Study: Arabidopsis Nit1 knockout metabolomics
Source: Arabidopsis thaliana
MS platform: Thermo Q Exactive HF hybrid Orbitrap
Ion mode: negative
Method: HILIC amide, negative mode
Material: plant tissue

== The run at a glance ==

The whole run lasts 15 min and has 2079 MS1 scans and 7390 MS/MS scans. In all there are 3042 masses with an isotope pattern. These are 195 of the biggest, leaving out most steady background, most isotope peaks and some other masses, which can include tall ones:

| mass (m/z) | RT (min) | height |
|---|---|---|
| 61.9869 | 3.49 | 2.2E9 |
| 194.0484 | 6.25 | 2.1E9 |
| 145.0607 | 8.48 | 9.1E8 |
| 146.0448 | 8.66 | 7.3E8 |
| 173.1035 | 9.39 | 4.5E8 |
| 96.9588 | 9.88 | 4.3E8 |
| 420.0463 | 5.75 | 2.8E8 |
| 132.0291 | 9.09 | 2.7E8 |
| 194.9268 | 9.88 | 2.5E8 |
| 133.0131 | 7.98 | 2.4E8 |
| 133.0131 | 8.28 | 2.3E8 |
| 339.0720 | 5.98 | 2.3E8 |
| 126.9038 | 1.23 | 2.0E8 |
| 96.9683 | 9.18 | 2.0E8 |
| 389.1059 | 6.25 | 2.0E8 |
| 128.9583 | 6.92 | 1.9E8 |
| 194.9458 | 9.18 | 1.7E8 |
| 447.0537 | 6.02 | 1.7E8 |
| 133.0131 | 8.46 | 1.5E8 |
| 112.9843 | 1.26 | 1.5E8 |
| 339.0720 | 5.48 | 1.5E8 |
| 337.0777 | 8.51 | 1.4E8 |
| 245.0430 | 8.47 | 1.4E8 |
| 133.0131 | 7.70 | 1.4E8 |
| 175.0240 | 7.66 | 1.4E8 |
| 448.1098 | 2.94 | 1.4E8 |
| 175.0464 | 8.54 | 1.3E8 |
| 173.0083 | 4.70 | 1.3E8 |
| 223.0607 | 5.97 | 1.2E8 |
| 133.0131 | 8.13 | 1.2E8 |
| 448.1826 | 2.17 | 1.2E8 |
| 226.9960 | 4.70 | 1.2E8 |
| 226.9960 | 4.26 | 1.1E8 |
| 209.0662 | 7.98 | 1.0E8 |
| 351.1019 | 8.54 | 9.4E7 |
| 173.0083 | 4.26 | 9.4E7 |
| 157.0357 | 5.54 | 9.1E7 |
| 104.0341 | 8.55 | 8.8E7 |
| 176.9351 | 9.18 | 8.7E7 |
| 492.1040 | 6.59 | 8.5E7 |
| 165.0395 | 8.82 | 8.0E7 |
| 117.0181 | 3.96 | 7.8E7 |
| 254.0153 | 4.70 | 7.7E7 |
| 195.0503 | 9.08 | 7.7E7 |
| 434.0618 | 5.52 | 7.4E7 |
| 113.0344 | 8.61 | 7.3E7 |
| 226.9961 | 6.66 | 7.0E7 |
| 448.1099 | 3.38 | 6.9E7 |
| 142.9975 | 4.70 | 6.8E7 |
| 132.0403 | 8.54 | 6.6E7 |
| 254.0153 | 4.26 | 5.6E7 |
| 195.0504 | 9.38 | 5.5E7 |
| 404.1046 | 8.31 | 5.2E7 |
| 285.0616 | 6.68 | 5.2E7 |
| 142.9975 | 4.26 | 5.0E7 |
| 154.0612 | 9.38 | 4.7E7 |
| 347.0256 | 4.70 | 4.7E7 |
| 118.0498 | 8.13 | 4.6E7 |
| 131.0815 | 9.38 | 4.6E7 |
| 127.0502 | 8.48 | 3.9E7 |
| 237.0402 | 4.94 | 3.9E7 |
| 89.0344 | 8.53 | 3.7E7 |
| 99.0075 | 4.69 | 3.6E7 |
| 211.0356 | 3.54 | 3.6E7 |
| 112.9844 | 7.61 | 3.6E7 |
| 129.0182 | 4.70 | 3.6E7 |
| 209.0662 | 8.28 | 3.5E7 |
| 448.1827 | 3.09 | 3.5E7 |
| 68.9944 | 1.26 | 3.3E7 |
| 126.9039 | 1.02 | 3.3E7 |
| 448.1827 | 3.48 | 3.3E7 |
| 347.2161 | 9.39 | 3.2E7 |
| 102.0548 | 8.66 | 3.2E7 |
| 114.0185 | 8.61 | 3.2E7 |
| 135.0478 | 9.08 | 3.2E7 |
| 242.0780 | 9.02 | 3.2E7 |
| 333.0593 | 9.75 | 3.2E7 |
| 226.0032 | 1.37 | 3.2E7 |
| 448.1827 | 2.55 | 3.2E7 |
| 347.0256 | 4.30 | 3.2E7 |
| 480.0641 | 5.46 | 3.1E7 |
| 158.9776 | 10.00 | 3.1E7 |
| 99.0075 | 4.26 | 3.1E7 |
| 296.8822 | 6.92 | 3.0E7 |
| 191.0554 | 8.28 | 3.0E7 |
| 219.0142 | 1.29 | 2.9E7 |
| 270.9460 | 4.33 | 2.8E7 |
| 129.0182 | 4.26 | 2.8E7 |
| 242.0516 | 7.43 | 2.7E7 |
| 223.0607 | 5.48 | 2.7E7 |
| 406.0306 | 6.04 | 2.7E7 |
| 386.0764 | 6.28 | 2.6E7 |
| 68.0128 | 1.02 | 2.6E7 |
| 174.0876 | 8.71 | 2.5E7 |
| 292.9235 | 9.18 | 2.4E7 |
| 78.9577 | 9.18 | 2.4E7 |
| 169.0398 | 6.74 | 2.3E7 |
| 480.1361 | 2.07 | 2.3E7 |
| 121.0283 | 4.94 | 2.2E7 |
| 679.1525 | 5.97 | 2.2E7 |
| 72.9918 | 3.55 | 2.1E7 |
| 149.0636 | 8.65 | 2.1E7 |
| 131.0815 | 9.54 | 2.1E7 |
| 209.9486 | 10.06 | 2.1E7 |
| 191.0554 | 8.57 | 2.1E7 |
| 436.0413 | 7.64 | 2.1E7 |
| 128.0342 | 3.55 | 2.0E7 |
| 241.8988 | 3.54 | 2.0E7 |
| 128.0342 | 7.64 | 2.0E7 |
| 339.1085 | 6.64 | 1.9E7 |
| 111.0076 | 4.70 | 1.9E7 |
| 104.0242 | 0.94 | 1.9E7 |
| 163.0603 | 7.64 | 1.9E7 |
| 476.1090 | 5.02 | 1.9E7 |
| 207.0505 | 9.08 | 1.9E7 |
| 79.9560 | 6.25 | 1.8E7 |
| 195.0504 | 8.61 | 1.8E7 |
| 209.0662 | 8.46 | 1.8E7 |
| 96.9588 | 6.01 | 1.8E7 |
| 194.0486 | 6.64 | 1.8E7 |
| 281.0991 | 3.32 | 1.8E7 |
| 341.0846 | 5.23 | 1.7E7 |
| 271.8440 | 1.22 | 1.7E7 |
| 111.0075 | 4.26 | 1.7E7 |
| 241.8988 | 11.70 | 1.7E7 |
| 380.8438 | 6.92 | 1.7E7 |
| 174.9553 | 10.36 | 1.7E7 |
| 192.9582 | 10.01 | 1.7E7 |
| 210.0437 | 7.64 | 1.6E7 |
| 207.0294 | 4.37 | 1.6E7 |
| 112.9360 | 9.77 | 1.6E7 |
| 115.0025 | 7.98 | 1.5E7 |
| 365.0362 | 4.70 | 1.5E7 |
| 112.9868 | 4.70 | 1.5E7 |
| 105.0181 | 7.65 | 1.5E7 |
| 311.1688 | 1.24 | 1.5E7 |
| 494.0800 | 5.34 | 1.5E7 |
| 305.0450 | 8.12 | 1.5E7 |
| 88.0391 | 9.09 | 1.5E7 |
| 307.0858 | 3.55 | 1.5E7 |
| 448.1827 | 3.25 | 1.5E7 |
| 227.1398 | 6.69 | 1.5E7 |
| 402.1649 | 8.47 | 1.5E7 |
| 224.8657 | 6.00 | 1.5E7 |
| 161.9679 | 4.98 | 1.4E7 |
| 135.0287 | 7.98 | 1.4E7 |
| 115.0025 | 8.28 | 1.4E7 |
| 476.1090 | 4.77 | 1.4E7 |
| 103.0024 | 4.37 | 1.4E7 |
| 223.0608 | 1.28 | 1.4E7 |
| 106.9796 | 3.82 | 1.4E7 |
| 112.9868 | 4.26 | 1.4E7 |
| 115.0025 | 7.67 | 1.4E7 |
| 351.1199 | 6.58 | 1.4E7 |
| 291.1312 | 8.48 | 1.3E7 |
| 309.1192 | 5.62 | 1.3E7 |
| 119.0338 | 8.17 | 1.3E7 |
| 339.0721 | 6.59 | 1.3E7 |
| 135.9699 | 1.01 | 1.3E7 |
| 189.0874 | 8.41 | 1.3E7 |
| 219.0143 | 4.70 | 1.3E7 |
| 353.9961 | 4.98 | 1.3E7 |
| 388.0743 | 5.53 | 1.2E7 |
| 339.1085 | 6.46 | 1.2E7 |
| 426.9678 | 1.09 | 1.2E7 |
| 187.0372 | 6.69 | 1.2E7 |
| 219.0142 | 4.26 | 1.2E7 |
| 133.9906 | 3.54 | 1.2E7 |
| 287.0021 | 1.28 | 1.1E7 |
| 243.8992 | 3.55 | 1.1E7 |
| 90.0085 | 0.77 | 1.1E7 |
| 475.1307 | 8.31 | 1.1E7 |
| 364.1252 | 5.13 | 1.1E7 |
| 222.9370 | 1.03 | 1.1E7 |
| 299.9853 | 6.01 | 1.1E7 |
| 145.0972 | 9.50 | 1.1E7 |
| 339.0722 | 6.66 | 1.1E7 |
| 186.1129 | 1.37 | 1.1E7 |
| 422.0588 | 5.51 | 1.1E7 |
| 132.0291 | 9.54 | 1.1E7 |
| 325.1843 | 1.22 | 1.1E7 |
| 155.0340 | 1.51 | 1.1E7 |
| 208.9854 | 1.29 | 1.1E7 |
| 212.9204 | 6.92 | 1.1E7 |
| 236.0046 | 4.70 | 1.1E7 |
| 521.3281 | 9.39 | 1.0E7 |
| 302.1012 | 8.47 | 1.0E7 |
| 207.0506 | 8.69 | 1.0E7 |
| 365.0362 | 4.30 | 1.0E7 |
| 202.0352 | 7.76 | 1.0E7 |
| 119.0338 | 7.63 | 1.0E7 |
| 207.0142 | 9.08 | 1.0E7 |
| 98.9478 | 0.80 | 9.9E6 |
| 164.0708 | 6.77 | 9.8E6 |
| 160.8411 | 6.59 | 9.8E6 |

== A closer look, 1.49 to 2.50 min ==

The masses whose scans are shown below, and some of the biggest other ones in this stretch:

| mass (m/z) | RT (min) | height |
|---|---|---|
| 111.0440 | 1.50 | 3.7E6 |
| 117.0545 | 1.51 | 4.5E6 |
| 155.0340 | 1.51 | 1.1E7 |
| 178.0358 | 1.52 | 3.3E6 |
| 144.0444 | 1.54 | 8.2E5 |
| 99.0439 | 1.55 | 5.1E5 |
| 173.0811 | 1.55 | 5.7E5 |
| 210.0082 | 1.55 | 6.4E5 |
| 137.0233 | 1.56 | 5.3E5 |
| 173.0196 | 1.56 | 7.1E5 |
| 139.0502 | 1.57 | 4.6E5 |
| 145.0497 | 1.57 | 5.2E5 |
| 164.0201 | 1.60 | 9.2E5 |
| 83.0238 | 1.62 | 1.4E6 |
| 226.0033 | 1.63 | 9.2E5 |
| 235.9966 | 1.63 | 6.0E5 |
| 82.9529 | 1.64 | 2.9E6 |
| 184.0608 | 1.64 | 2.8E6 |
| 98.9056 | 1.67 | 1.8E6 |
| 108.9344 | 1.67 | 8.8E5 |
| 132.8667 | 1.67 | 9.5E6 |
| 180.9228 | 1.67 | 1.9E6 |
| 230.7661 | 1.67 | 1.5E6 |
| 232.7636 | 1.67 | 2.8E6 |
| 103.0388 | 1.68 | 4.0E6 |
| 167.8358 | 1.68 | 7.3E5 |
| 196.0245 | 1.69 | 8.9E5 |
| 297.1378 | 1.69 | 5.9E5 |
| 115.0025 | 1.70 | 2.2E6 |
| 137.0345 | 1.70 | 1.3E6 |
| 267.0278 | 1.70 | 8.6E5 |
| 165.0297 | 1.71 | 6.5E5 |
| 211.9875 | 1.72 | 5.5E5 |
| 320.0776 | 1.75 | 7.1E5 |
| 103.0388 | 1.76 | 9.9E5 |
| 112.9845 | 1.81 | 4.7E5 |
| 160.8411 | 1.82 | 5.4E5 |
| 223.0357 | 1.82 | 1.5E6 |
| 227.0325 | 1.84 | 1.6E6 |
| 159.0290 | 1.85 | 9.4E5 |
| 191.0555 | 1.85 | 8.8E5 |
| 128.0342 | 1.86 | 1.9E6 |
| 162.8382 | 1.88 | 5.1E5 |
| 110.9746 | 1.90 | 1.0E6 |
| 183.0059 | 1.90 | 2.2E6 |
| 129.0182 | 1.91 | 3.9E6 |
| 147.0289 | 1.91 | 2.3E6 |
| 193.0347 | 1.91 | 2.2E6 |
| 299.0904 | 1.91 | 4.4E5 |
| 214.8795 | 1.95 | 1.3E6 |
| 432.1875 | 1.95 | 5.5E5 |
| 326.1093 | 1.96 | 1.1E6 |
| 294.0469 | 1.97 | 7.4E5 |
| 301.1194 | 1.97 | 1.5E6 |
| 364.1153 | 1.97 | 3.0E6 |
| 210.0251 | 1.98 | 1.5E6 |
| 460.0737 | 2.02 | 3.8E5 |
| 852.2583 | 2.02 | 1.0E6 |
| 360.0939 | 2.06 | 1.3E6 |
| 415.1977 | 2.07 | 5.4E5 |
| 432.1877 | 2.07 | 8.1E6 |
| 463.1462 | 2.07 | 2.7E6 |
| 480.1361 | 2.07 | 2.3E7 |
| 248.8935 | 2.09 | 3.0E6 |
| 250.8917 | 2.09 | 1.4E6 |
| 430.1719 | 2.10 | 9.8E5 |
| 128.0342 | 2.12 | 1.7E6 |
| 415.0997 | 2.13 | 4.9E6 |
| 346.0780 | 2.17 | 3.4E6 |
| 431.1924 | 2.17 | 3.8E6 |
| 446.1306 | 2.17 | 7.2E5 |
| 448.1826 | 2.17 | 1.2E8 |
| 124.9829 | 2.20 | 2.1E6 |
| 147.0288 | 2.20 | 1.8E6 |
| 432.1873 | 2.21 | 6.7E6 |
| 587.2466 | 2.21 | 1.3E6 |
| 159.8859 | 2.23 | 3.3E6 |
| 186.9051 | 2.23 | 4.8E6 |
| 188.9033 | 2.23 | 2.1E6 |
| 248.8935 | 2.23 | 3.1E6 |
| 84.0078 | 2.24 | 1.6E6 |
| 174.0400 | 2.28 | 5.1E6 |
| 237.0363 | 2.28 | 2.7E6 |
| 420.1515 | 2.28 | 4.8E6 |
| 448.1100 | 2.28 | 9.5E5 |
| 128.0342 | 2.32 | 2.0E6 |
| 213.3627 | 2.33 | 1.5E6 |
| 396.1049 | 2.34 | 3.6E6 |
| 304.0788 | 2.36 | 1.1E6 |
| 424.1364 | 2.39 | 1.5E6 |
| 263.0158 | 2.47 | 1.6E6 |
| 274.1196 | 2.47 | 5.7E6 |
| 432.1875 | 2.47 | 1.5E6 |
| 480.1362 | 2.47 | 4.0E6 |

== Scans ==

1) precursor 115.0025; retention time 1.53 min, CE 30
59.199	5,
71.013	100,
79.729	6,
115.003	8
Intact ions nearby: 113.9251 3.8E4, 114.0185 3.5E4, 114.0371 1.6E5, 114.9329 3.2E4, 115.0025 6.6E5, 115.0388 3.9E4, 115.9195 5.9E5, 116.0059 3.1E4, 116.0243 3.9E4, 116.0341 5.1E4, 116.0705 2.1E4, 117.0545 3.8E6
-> Likely formula C4H4O4 ([M-H]-, ion C4H3O4-). A better scan would help confirm this.
Assigned peaks: 71.013 = C3H3O2- (CO2 lost); 115.003 = precursor

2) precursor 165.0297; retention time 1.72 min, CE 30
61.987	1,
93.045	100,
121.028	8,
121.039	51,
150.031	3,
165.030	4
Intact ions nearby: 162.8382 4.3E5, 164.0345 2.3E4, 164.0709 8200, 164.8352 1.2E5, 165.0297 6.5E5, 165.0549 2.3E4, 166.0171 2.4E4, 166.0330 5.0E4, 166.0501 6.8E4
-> Ion formula probably C7H5N2O3-.
Assigned peaks: 93.045 = C5H5N2- (C2O3 lost); 121.039 = C6H5N2O- (CO2 lost); 165.030 = precursor
Chance of each structure for C7H6N2O3 [M-H]-: 2-oxo-3-pyrazin-2-ylpropanoic acid, O=C(O)C(=O)Cc1cnccn1: 0.27; 4-(1H-imidazol-5-yl)-2-oxobut-3-enoic acid, O=C(O)C(=O)C=Cc1cnc[nH]1: 0.14; other: 0.59

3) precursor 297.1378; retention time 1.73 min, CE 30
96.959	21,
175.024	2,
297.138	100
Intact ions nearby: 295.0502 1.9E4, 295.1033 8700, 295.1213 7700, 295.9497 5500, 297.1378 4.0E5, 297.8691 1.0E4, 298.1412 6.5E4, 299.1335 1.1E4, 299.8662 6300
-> Likely formula C12H26O6S ([M-H]-, ion C12H25O6S-). Likely class: Organic sulfuric acids and derivatives.
Assigned peaks: 96.959 = HO4S-; 297.138 = precursor

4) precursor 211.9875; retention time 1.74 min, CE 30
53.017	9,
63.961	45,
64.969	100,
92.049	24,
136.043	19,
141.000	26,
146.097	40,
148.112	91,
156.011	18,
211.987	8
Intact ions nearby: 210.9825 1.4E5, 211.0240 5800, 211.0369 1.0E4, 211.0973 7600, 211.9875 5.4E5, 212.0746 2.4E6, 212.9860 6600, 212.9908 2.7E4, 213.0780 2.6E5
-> Formula: undetermined. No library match. The spectrum may be mixed.

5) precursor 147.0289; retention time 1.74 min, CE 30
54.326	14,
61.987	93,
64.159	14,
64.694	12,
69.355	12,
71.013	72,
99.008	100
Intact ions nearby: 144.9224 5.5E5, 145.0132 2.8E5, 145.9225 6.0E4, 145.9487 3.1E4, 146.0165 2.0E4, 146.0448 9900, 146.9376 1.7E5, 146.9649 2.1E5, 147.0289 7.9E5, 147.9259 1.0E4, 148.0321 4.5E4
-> Ion formula probably C5H7O5-.
Assigned peaks: 71.013 = C3H3O2- (C2H4O3 lost); 99.008 = C4H3O3- (CH4O2 lost)

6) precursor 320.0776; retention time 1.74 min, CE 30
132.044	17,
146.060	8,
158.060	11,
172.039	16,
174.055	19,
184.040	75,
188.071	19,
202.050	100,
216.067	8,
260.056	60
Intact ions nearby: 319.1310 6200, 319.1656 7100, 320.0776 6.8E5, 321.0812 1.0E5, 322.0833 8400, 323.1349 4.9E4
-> Ion formula probably C15H14NO7-.
Assigned peaks: 132.044 = C8H6NO- (C7H8O6 lost); 146.060 = C9H8NO- (C6H6O6 lost); 158.060 = C10H8NO- (C5H6O6 lost); 172.039 = C10H6NO2- (C5H8O5 lost); 174.055 = C10H8NO2- (C5H6O5 lost); 184.040 = C11H6NO2- (C4H8O5 lost); 188.071 = C11H10NO2- (C4H4O5 lost); 202.050 = C11H8NO3- (C4H6O4 lost)

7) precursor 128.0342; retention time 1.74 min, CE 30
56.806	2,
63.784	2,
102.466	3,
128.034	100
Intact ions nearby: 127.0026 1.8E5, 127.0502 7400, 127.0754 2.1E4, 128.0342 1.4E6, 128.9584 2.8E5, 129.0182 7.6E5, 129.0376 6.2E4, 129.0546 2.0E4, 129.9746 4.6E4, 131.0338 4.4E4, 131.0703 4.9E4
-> Ion formula probably C5H6NO3-. A better scan would help confirm this.

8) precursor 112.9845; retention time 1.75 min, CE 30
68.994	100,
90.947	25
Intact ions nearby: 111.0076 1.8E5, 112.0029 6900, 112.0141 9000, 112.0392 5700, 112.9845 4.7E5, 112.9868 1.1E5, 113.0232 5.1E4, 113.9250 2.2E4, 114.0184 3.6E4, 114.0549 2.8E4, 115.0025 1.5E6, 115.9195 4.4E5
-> Likely formula C2HF3O2 ([M-H]-, ion C2F3O2-). A better scan would help confirm this.
Assigned peaks: 68.994 = CF3- (CO2 lost)
Chance of each structure for C2HF3O2 [M-H]-: Trifluoroacetic acid, O=C(O)C(F)(F)F: 0.43; 2,2-difluoro-2-hydroxyacetyl fluoride, O=C(F)C(O)(F)F: 0.04; other: 0.53

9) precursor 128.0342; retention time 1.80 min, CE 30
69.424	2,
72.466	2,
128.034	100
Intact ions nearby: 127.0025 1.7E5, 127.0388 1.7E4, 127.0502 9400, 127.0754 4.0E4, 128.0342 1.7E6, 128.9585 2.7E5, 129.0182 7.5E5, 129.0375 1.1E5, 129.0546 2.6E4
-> The ion is C5H6NO3-. A better scan would help confirm this.

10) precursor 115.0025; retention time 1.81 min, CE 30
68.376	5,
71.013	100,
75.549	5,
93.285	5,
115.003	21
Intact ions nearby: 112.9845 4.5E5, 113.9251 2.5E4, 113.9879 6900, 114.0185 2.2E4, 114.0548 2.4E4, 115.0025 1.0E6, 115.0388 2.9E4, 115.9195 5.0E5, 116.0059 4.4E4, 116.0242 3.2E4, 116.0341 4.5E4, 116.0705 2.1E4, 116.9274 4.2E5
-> Tentatively Fumaric acid, O=C(O)C=CC(=O)O (C4H4O4, [M-H]-). A better scan would help confirm this.
Assigned peaks: 71.013 = C3H3O2- (CO2 lost); 115.003 = precursor
Chance of each structure for C4H4O4 [M-H]-: Fumaric acid, O=C(O)C=CC(=O)O: 0.62; other: 0.38

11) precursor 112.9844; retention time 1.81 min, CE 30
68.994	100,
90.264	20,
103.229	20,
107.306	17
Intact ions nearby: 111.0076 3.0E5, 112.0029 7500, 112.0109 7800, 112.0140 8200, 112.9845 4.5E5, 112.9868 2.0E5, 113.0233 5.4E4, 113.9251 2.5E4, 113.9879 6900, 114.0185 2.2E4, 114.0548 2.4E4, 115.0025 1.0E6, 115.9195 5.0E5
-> Likely Trifluoroacetic acid, O=C(O)C(F)(F)F (C2HF3O2, [M-H]-). Likely class: Carboxylic acids and derivatives. A better scan would help confirm this.
Assigned peaks: 68.994 = CF3- (CO2 lost)
Chance of each structure for C2HF3O2 [M-H]-: Trifluoroacetic acid, O=C(O)C(F)(F)F: 0.77; other: 0.23

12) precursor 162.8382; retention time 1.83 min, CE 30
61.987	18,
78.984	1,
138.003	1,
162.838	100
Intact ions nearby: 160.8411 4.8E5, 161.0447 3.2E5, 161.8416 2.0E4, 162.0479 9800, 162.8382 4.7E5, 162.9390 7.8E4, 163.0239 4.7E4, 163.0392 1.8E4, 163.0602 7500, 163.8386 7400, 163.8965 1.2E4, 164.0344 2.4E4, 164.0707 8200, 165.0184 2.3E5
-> Reads as inorganic or metal-containing ion. A better scan would help confirm this.

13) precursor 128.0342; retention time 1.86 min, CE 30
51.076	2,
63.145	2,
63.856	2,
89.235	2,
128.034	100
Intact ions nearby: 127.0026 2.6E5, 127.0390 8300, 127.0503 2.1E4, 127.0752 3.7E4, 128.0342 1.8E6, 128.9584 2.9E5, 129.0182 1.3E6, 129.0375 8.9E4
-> The ion is C5H6NO3-. A better scan would help confirm this.

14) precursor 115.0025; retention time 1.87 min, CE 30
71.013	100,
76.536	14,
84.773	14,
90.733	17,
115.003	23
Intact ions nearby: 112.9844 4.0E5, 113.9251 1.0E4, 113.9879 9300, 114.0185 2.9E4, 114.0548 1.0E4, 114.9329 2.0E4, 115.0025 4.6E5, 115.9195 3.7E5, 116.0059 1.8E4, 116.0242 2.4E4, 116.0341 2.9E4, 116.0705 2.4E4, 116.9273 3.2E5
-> Tentatively Fumaric acid, O=C(O)C=CC(=O)O (C4H4O4, [M-H]-). A better scan would help confirm this.
Assigned peaks: 71.013 = C3H3O2- (CO2 lost); 115.003 = precursor
Chance of each structure for C4H4O4 [M-H]-: Fumaric acid, O=C(O)C=CC(=O)O: 0.62; other: 0.38

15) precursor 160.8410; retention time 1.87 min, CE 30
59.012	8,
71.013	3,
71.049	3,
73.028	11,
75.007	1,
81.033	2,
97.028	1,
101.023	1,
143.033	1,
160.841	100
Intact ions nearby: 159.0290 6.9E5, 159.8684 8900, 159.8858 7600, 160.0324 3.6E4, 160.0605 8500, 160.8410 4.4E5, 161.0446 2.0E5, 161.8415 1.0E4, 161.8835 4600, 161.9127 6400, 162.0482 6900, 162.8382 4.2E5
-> Formula: undetermined. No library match.

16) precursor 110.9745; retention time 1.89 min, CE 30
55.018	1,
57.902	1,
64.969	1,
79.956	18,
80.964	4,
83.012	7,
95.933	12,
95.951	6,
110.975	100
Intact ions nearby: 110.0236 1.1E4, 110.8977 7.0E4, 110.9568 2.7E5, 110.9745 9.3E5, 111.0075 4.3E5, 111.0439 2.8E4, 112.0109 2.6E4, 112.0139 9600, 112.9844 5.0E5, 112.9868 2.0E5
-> Likely Methyl bisulfate, COS(=O)(=O)O (CH4O4S, [M-H]-). Likely class: Organic sulfuric acids and derivatives.
Assigned peaks: 80.964 = HO3S- (CH2O lost); 110.975 = precursor
Chance of each structure for CH4O4S [M-H]-: Methyl bisulfate, COS(=O)(=O)O: 0.78; other: 0.22

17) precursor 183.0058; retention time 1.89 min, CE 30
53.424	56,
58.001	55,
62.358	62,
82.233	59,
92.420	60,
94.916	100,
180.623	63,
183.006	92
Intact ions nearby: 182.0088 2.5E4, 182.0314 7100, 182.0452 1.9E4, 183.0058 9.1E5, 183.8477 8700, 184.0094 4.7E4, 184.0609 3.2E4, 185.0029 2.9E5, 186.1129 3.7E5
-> Ion formula probably C5H8ClO5-. Another ion of the same compound would help confirm this. Much of the strong signal is not assigned to this ion.

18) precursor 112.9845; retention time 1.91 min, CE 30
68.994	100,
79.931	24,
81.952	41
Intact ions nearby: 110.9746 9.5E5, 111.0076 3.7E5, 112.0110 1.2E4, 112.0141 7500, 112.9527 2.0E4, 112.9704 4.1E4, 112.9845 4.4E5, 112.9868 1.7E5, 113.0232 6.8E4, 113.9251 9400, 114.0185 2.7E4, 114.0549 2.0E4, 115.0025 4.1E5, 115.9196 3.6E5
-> Likely Trifluoroacetic acid, O=C(O)C(F)(F)F (C2HF3O2, [M-H]-). Likely class: Carboxylic acids and derivatives. A better scan would help confirm this.
Assigned peaks: 68.994 = CF3- (CO2 lost)
Chance of each structure for C2HF3O2 [M-H]-: Trifluoroacetic acid, O=C(O)C(F)(F)F: 0.78; other: 0.22

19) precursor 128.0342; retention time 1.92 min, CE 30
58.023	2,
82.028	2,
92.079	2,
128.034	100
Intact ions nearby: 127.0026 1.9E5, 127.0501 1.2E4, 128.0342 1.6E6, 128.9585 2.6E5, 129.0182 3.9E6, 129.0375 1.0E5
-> Ion formula probably C5H6NO3-.

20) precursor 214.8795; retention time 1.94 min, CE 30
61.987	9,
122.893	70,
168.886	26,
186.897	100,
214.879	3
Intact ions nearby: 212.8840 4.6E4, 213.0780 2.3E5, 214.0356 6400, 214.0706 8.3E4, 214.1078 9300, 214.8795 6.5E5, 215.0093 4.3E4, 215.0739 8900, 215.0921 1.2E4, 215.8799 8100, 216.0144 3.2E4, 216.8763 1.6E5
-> Reads as inorganic or metal-containing ion.

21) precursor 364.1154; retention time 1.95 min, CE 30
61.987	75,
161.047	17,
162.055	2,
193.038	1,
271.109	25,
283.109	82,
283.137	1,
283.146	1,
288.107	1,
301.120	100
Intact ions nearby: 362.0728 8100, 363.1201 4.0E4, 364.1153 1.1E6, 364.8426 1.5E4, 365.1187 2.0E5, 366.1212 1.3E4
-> Tentative formulas, best first: C14H23NO8P-, score 0.47. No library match.

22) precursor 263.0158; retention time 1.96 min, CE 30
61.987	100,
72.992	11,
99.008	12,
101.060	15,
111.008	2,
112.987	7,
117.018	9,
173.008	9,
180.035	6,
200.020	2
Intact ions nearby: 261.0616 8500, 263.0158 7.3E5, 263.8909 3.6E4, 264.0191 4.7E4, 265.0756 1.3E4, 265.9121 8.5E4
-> Ion formula probably C7H7N2O9-.
Assigned peaks: 72.992 = C2HO3- (C5H6N2O6 lost); 99.008 = C4H3O3- (C3H4N2O6 lost); 112.987 = C4HO4- (C3H6N2O5 lost); 117.018 = C4H5O4- (C3H2N2O5 lost); 173.008 = C6H5O6- (CH2N2O3 lost)

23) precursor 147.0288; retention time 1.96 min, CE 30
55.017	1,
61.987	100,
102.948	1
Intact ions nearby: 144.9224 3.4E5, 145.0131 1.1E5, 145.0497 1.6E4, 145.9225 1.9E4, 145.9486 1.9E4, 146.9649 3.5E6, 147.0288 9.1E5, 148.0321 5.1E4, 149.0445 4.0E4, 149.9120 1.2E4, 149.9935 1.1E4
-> Ion formula probably C5H7O5-. A better scan would help confirm this. Much of the strong signal is not assigned to this ion. The spectrum may be mixed.

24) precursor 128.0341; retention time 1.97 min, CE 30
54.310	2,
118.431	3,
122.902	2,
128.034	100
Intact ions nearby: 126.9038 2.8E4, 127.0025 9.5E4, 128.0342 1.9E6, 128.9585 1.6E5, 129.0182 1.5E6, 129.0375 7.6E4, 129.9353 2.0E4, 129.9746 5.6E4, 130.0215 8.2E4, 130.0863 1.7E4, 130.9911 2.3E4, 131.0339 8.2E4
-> The ion is C5H6NO3-. A better scan would help confirm this.

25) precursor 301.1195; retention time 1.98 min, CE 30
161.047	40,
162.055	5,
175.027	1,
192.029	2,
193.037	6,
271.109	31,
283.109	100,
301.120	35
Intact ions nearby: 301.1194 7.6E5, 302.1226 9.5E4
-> Likely formula C16H18N2O4 ([M-H]-, ion C16H17N2O4-).

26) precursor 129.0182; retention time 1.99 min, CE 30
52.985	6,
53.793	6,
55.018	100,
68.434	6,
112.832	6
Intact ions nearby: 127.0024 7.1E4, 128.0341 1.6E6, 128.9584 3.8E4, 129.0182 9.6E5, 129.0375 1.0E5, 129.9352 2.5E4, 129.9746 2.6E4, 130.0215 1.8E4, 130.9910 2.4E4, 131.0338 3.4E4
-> Ion formula probably C5H5O4-. A better scan would help confirm this.
Assigned peaks: 55.018 = C3H3O- (C2H2O3 lost)

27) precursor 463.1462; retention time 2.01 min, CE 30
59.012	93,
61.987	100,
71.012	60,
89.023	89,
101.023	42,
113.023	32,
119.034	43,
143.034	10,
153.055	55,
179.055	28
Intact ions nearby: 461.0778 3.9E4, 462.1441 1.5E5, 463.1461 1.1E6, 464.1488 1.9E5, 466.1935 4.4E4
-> The ion is C19H27O13-.
Assigned peaks: 59.012 = C2H3O2-; 71.012 = C3H3O2-; 89.023 = C3H5O3-; 101.023 = C4H5O3-; 113.023 = C5H5O3-; 119.034 = C4H7O4-; 143.034 = C6H7O4-; 153.055 = C8H9O3-; 179.055 = C6H11O6-

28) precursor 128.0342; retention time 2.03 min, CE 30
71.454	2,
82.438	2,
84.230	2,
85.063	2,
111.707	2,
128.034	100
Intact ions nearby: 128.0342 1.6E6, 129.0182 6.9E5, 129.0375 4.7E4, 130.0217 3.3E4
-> The ion is C5H6NO3-. A better scan would help confirm this.

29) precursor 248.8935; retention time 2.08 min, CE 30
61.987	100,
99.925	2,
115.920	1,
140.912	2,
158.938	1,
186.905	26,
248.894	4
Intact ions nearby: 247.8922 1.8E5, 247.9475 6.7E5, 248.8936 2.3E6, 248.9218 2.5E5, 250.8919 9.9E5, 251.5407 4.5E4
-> Reads as inorganic or metal-containing ion.

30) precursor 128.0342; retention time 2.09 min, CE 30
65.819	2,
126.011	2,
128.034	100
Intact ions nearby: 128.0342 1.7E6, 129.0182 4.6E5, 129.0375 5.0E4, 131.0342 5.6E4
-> Ion formula probably C5H6NO3-. A better scan would help confirm this.

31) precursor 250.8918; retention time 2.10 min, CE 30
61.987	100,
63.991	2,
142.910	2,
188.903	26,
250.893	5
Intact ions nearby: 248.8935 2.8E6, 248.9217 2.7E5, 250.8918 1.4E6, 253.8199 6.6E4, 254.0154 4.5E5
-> Reads as inorganic or metal-containing ion.

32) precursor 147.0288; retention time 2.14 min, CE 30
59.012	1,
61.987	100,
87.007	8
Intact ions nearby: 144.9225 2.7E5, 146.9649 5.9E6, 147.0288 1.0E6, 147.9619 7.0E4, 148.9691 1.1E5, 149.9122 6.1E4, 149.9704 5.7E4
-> Ion formula probably C5H7O5-. Another ion of the same compound would help confirm this. Much of the strong signal is not assigned to this ion. The spectrum may be mixed.

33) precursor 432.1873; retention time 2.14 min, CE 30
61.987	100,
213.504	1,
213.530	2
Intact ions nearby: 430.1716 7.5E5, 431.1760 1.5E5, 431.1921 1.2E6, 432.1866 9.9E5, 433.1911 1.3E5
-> Ion formula probably C19H30NO10-. A better scan would help confirm this.

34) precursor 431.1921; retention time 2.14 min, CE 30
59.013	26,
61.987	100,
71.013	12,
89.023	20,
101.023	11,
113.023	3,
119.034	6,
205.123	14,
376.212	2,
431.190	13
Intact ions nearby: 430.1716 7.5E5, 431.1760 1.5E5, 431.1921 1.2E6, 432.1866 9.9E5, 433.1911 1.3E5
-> The ion is C20H31O10-. Much of the strong signal is not assigned to this ion.

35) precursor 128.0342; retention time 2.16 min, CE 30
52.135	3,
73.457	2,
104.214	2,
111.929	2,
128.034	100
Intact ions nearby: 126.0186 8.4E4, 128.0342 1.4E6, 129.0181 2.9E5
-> Ion formula probably C5H6NO3-. A better scan would help confirm this.

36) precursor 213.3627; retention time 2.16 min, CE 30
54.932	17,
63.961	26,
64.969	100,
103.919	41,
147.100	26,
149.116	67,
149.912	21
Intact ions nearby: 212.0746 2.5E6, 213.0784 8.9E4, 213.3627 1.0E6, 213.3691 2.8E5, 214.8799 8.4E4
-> Reads as inorganic or metal-containing ion. A better scan would help confirm this.

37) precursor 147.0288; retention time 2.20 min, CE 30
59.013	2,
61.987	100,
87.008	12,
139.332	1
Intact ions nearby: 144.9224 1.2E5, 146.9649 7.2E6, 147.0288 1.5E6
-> Ion formula probably C5H7O5-. Another ion of the same compound would help confirm this. Much of the strong signal is not assigned to this ion. The spectrum may be mixed.

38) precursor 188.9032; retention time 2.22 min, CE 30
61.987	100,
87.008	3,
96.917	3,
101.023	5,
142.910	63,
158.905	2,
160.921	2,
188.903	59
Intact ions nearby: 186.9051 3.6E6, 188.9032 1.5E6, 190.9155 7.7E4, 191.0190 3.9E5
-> Reads as inorganic or metal-containing ion.

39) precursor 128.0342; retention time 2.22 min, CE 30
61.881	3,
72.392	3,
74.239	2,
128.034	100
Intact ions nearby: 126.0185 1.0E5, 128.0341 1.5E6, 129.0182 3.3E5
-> Ion formula probably C5H6NO3-. A better scan would help confirm this.

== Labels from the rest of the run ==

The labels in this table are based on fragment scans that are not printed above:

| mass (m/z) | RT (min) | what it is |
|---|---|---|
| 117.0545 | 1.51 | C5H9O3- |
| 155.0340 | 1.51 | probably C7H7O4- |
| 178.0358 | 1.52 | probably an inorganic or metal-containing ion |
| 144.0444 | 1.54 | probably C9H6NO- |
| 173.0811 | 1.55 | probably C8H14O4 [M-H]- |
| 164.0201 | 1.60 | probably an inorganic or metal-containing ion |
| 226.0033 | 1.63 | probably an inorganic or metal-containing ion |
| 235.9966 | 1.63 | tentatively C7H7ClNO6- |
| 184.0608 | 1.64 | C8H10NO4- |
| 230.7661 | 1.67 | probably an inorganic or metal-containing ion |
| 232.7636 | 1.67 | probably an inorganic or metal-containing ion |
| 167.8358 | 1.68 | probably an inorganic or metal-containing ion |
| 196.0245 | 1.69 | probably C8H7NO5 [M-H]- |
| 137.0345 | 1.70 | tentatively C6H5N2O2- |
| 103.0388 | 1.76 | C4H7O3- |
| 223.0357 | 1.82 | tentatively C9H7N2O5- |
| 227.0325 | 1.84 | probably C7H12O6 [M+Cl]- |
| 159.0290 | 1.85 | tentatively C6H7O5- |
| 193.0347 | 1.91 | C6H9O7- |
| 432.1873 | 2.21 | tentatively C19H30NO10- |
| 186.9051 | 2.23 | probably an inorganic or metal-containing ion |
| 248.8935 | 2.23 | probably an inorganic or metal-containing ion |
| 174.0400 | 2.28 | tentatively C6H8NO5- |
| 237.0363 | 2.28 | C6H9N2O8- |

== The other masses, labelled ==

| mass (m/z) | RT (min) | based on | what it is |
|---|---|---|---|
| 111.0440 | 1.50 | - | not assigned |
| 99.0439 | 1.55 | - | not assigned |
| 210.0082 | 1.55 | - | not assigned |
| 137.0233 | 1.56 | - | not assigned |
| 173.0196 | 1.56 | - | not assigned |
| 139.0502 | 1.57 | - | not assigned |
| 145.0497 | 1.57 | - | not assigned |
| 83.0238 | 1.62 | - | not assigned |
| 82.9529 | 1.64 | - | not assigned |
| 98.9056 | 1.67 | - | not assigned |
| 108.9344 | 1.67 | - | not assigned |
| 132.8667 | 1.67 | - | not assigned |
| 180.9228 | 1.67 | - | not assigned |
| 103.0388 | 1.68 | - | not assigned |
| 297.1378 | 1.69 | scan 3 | probably C12H26O6S [M-H]- |
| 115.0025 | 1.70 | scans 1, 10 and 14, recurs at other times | tentatively Fumaric acid, C4H4O4 [M-H]- (perhaps background, or a peak's tail) |
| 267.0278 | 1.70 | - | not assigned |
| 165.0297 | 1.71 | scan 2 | tentatively C7H5N2O3- |
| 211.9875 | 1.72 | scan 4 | not assigned |
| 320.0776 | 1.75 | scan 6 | tentatively C15H14NO7- |
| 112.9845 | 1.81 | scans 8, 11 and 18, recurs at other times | likely Trifluoroacetic acid, C2HF3O2 [M-H]-, usually a lab contaminant (perhaps background, or a peak's tail) |
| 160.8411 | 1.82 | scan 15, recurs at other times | not assigned (perhaps background, or a peak's tail) |
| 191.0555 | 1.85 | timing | probably [M-H]- of the molecule that gives 227.0325 (C7H12O6) |
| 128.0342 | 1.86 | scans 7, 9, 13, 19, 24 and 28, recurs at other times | tentatively C5H6NO3- (perhaps background, or a peak's tail) |
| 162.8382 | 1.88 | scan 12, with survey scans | probably an isotope peak of 160.8411 |
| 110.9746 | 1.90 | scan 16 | likely Methyl bisulfate, CH4O4S [M-H]- |
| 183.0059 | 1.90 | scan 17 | tentatively C5H8ClO5- (the spectrum may be mixed) |
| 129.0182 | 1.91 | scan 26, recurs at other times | tentatively C5H5O4- (perhaps background, or a peak's tail) |
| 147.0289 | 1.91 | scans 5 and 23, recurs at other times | tentatively C5H7O5- (perhaps background, or a peak's tail) |
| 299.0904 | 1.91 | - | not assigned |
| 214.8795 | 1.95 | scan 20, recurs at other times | probably an inorganic or metal-containing ion (perhaps background, or a peak's tail) |
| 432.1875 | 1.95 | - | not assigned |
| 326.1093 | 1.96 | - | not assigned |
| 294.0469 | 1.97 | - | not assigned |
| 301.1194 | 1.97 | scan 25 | probably C16H18N2O4 [M-H]- |
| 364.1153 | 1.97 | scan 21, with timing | probably [M+NO3]- of the molecule that gives 301.1194 (C16H18N2O4) |
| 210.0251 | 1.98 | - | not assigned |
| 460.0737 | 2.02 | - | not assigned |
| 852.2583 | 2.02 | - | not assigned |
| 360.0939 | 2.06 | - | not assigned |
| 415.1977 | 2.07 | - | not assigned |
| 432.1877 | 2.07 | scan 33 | tentatively C19H30NO10- |
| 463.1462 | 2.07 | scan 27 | C19H27O13- |
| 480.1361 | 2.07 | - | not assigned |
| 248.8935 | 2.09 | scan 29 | probably an inorganic or metal-containing ion |
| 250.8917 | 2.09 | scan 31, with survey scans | probably an isotope peak of 248.8935 |
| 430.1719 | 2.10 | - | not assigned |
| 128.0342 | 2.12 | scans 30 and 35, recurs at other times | tentatively C5H6NO3- (perhaps background, or a peak's tail) |
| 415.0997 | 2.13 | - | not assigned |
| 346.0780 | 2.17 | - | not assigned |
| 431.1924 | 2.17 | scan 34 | probably C20H31O10- (the spectrum may be mixed) |
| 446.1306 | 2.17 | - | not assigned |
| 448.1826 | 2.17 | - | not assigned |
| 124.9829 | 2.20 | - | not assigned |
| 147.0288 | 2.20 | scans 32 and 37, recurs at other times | tentatively C5H7O5- (the spectrum may be mixed) (perhaps background, or a peak's tail) |
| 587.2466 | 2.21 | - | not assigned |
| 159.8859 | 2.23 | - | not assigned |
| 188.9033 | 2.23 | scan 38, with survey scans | probably an isotope peak of 186.9051 |
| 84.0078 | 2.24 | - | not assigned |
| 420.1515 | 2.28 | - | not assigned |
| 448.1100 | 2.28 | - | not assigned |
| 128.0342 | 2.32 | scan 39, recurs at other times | tentatively C5H6NO3- (perhaps background, or a peak's tail) |
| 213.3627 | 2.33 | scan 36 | probably an inorganic or metal-containing ion |
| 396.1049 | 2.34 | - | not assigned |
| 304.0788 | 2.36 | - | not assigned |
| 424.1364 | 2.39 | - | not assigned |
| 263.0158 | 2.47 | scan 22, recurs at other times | tentatively C7H7N2O9- (perhaps background, or a peak's tail) |
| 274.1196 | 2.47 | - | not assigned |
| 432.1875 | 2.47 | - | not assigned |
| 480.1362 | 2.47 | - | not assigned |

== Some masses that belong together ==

- At 1.84 min, 2 masses probably come from one molecule, C7H12O6: 227.0325 [M+Cl]- and 191.0555 [M-H]-.
- At 1.97 min, 2 masses probably come from one molecule, C16H18N2O4: 301.1194 [M-H]- and 364.1153 [M+NO3]-.